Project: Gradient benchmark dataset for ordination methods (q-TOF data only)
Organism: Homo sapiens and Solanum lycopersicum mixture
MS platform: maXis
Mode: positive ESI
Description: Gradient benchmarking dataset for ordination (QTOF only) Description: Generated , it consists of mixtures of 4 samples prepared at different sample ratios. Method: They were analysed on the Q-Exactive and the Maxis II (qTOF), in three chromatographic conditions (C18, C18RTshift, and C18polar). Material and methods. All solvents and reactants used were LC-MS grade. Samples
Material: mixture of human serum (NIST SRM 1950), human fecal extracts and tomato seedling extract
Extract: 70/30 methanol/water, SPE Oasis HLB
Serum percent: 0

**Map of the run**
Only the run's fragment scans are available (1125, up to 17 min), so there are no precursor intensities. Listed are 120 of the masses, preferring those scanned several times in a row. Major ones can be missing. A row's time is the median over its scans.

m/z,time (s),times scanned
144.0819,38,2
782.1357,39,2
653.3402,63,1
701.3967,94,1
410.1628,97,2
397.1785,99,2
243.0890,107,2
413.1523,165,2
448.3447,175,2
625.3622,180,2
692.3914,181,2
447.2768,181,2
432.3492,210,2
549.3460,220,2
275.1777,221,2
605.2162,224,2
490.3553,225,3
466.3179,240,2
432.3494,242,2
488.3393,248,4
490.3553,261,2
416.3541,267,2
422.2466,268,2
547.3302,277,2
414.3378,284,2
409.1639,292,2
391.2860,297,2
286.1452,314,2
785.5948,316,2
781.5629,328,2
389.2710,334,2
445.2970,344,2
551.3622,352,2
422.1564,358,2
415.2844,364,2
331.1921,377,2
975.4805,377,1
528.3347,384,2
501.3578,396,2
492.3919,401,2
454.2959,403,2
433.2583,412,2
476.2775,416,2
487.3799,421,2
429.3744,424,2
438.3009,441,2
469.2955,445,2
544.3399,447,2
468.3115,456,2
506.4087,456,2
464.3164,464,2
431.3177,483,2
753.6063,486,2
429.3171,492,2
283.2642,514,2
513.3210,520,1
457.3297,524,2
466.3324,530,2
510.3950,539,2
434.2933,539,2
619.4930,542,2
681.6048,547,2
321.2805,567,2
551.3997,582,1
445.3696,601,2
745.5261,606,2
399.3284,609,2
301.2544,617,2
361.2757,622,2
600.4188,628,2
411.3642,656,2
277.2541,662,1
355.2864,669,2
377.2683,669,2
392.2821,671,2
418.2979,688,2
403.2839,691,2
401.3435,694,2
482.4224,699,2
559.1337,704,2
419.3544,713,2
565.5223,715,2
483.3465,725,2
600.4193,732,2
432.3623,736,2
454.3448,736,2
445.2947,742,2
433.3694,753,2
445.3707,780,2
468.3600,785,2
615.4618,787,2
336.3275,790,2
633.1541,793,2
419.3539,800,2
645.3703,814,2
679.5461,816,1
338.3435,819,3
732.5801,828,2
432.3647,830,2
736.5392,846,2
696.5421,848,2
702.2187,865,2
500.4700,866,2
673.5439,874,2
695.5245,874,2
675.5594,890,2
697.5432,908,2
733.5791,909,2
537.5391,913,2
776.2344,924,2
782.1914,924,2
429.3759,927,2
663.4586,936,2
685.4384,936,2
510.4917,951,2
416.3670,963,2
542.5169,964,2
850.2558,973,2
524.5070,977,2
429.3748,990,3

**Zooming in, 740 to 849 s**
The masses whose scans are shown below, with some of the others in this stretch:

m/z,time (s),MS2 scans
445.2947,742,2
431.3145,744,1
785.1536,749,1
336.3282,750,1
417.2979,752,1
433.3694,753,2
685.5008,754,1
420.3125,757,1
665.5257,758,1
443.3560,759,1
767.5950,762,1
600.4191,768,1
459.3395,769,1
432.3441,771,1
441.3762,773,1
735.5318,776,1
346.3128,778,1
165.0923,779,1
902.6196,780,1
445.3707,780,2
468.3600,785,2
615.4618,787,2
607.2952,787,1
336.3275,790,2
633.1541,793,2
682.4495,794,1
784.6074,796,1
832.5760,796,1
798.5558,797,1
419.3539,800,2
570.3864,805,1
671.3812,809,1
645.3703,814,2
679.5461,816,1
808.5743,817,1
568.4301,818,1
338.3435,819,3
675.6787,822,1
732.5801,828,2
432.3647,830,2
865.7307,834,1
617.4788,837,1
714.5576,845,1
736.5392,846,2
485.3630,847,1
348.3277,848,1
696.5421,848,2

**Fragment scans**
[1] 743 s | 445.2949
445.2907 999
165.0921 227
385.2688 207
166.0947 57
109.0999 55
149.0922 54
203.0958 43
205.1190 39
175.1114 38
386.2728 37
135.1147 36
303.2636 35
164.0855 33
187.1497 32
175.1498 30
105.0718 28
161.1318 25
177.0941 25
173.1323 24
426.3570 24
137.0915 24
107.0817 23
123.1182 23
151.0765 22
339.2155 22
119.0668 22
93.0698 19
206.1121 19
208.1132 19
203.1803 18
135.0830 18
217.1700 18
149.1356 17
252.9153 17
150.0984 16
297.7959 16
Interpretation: Tentative composition C25H42NaO5+. This scan alone may not settle the call.

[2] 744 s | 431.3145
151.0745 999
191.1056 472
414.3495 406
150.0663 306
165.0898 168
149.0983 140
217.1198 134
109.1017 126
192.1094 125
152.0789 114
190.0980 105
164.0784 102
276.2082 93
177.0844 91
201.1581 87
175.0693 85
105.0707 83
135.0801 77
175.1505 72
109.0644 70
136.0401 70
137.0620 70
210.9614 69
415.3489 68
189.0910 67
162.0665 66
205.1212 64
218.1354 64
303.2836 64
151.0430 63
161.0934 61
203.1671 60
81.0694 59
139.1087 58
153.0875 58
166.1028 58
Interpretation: Low-mass fragments fit 109.1017 C8H13+, 105.0707 C8H9+, 81.0694 C6H9+. Formula: undetermined. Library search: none.

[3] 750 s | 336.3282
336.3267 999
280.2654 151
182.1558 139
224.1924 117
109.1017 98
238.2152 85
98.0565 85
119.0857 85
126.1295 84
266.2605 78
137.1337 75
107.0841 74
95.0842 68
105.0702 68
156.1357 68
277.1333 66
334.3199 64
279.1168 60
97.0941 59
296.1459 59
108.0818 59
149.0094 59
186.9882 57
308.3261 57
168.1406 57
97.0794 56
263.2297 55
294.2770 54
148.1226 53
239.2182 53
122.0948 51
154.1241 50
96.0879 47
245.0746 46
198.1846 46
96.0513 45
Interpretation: A weak lead: FA 18:2 amide of isobutylamine, C22H41NO, [M+H]+.

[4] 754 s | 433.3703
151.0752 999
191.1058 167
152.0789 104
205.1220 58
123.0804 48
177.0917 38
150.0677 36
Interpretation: Likely formula C28H48O3 ([M+H]+, ion C28H49O3+). Estimated probability 0.96. Class: Prenol lipids.
Annotated peaks: m/z 205.1220 C13H17O2+; m/z 191.1058 C12H15O2+; m/z 151.0752 C9H11O2+; m/z 123.0804 C8H11O+

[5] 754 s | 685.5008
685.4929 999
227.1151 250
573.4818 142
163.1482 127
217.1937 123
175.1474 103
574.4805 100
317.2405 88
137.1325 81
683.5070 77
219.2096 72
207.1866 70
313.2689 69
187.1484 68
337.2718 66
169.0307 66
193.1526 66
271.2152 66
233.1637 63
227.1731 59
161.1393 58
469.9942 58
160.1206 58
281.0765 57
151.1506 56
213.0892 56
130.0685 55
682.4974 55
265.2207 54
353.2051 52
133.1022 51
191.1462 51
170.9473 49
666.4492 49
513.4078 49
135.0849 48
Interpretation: Low-mass fragments fit 163.1482 C12H19+, 161.1393 C6H17N4O+, 137.1325 C10H17+, 133.1022 C10H13+. Formula: undetermined. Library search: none.

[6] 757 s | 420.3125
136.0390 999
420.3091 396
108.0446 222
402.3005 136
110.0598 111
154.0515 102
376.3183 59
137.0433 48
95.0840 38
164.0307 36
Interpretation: Likely 2-hydroxy-5-(octadecanoylamino)benzoic acid, CCCCCCCCCCCCCCCCCC(=O)Nc1ccc(O)c(C(=O)O)c1 or a close isomer (C25H41NO4, [M+H]+). Estimated probability 0.74. Class: Benzene and substituted derivatives.
Annotated peaks: m/z 420.3091 precursor; m/z 402.3005 C25H40NO3+; m/z 136.0390 C7H6NO2+; m/z 110.0598 C6H8NO+; m/z 108.0446 C6H6NO+

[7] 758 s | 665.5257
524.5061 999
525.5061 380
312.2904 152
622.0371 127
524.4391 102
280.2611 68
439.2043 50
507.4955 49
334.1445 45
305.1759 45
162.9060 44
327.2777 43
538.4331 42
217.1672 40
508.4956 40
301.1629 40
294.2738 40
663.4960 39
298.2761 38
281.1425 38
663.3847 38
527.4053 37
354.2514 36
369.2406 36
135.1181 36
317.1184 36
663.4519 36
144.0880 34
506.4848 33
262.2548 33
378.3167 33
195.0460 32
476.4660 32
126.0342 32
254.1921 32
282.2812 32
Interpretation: A weak lead: PE-Cer 33:0;O3, C35H73N2O7P, [M+H]+. Estimated probability 0.66.
Annotated peaks: m/z 524.5061 C33H66NO3+; m/z 312.2904 C19H38NO2+; m/z 305.1759 C18H25O4+

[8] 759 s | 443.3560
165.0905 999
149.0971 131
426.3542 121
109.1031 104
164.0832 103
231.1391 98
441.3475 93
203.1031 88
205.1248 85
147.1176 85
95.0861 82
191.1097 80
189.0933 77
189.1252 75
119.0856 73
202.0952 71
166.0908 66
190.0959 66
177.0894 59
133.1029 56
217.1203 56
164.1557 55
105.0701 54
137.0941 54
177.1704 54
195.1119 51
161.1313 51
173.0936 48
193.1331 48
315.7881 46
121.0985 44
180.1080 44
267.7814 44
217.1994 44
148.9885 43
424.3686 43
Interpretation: Tentative composition C29H47O3+. Estimated probability 0.54. Class: Prenol lipids.
Annotated peaks: m/z 231.1391 C15H19O2+; m/z 165.0905 C10H13O2+; m/z 164.0832 C10H12O2+•; m/z 149.0971 C10H13O+; m/z 147.1176 C11H15+; m/z 119.0856 C9H11+; m/z 105.0701 C8H9+; m/z 95.0861 C7H11+

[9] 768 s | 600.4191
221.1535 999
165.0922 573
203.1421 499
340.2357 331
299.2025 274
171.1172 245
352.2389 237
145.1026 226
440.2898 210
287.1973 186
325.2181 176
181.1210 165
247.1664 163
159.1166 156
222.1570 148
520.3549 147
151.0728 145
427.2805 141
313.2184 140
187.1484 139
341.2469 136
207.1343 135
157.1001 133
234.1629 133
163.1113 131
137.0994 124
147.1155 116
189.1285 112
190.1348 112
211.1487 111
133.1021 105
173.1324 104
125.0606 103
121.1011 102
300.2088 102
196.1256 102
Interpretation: Low-mass fragments fit 173.1324 C13H17+, 171.1172 C13H15+, 159.1166 C12H15+, 133.1021 C10H13+, 125.0606 C7H9O2+, 121.1011 C9H13+. Formula: undetermined. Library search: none.

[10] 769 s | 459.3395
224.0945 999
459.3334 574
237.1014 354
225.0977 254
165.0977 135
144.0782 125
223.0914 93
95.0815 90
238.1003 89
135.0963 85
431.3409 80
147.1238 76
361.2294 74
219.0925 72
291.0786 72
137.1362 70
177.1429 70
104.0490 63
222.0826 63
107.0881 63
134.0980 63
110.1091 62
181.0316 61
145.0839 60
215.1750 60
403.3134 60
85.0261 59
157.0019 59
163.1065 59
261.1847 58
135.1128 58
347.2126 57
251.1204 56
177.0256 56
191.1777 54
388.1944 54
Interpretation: Low-mass fragments fit 147.1238 C5H15N4O+, 135.1128 C5H15N2O2+, 104.0490 C7H6N+. Formula: undetermined. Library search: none.

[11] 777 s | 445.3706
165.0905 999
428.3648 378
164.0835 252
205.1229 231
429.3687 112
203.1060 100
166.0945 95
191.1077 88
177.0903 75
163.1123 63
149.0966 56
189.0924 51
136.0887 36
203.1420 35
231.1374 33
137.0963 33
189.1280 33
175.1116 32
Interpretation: Ion formula C29H49O3+; adduct and structure open. Estimated probability 1.00. Class: Prenol lipids.
Annotated peaks: m/z 428.3648 C29H48O2+•; m/z 205.1229 C13H17O2+; m/z 203.1060 C13H15O2+; m/z 191.1077 C12H15O2+; m/z 177.0903 C11H13O2+; m/z 165.0905 C10H13O2+; m/z 164.0835 C10H12O2+•; m/z 163.1123 C11H15O+; m/z 149.0966 C10H13O+

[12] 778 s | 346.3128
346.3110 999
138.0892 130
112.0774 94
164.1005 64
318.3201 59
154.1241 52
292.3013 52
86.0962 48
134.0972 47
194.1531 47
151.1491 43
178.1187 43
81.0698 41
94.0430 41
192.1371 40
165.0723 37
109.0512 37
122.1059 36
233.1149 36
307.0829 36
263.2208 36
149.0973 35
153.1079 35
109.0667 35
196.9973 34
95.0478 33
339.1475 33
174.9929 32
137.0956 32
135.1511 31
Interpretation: Tentative composition C23H40NO+. This scan alone may not settle the call.

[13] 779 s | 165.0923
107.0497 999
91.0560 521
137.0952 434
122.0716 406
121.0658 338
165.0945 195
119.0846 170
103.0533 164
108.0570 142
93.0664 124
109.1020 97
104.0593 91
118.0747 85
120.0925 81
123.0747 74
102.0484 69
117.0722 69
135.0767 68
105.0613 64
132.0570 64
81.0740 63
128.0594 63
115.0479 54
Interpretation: Likely formula C10H12O2 ([M+H]+, ion C10H13O2+). Estimated probability 0.97.
Annotated peaks: m/z 137.0952 C9H13O+; m/z 121.0658 C8H9O+; m/z 119.0846 C9H11+; m/z 109.1020 C8H13+; m/z 108.0570 C7H8O+•; m/z 107.0497 C7H7O+; m/z 103.0533 C8H7+

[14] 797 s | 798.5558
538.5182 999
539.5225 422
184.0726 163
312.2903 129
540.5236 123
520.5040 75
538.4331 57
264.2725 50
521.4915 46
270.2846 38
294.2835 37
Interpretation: Likely formula C40H80NO12P ([M+H]+, ion C40H81NO12P+). Estimated probability 0.94. Class: Sphingolipids.
Annotated peaks: m/z 538.5182 C34H68NO3+; m/z 538.4331 C28H60NO8+; m/z 521.4915 C34H65O3+; m/z 312.2903 C19H38NO2+; m/z 184.0726 C5H15NO4P+

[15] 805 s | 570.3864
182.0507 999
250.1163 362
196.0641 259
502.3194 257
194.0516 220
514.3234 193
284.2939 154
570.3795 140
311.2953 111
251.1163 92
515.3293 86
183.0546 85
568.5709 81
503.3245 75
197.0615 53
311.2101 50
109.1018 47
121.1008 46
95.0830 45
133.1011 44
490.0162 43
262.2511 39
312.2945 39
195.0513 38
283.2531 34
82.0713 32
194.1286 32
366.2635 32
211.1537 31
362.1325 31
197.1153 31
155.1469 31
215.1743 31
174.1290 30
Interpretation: Losses from the precursor: C4H8 to 514.3234, C5H8 to 502.3194. Formula: undetermined. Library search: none.

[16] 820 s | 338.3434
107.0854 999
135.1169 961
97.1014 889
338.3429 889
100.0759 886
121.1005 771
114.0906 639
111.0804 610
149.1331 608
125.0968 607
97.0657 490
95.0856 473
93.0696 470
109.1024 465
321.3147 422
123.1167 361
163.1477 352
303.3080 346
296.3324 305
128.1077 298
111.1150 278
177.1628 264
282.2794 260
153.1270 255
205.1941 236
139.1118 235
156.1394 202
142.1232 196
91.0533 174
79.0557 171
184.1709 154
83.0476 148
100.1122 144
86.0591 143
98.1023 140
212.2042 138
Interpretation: Ion formula C22H44NO+; adduct and structure open. Estimated probability 1.00. Class: Fatty Acyls.
Annotated peaks: m/z 338.3429 precursor; m/z 321.3147 C22H41O+; m/z 296.3324 C20H42N+; m/z 282.2794 C18H36NO+; m/z 177.1628 C13H21+; m/z 163.1477 C12H19+; m/z 156.1394 C9H18NO+; m/z 153.1270 C10H17O+; m/z 149.1331 C11H17+; m/z 142.1232 C8H16NO+; m/z 139.1118 C9H15O+; m/z 135.1169 C10H15+; m/z 128.1077 C7H14NO+; m/z 125.0968 C8H13O+; m/z 123.1167 C9H15+; m/z 121.1005 C9H13+; m/z 114.0906 C6H12NO+; m/z 111.0804 C7H11O+; m/z 107.0854 C8H11+; m/z 100.1122 C6H14N+; m/z 100.0759 C5H10NO+; m/z 97.1014 C7H13+; m/z 97.0657 C6H9O+; m/z 95.0856 C7H11+; m/z 93.0696 C7H9+; m/z 91.0533 C7H7+; m/z 86.0591 C4H8NO+

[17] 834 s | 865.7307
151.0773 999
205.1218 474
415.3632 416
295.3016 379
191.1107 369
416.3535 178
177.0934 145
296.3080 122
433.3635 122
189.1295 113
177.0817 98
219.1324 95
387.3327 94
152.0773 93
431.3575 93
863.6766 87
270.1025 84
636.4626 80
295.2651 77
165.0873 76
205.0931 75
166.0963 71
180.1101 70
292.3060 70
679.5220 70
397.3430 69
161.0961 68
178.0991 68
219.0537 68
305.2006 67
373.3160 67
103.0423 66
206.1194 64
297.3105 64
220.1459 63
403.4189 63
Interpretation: Formula: undetermined. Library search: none.

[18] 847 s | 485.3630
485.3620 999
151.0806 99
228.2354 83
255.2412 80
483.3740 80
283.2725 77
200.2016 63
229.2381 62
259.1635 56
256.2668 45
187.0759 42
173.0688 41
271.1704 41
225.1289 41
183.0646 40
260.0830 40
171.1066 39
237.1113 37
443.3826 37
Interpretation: Tentative composition C31H49O4+. This scan alone may not settle the call.

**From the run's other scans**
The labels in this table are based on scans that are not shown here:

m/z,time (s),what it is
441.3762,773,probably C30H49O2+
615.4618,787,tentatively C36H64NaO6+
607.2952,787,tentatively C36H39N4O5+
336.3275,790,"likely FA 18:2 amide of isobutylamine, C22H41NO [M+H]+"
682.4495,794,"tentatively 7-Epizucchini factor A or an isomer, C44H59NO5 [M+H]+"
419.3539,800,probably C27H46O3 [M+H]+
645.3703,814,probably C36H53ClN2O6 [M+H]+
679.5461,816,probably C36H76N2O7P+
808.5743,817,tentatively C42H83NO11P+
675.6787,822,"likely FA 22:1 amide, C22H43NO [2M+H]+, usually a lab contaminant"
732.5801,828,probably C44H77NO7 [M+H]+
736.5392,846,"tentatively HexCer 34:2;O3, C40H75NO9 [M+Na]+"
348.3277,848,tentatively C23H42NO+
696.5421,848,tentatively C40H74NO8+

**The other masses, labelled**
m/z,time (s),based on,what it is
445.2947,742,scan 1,tentatively C25H42NaO5+
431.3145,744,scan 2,unlabelled
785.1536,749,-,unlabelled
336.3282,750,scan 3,"tentatively FA 18:2 amide of isobutylamine, C22H41NO [M+H]+"
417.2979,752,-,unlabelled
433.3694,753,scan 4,probably C28H48O3 [M+H]+
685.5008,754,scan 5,unlabelled
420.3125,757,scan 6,"likely 2-hydroxy-5-(octadecanoylamino)benzoic acid or an isomer, C25H41NO4 [M+H]+"
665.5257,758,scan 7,"tentatively PE-Cer 33:0;O3, C35H73N2O7P [M+H]+"
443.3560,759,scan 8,tentatively C29H47O3+
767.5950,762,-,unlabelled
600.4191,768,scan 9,unlabelled
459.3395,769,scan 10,unlabelled
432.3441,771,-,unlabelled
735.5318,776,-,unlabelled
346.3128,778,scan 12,tentatively C23H40NO+
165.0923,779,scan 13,probably C10H12O2 [M+H]+
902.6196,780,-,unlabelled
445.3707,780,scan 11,C29H49O3+
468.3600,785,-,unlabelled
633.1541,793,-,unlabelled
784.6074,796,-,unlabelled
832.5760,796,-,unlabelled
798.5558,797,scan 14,probably C40H80NO12P [M+H]+
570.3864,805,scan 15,unlabelled
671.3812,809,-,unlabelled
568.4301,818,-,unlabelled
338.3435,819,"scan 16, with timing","probably [M+H]+ of the molecule that gives 675.6787 (likely FA 22:1 amide), usually a lab contaminant"
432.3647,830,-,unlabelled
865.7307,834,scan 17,unlabelled
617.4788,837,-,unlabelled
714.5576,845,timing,probably [M+H]+ of the molecule that gives 736.5392 (tentatively HexCer 34:2;O3)
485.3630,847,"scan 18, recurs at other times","tentatively C31H49O4+ (perhaps background, or a peak's tail)"

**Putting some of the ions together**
- At 822 s, 2 masses probably come from one molecule, likely FA 22:1 amide (C22H43NO), usually a lab contaminant: 675.6787 [2M+H]+ and 338.3435 [M+H]+.
- At 846 s, 2 masses probably come from one molecule, tentatively HexCer 34:2;O3 (C40H75NO9): 736.5392 [M+Na]+ and 714.5576 [M+H]+.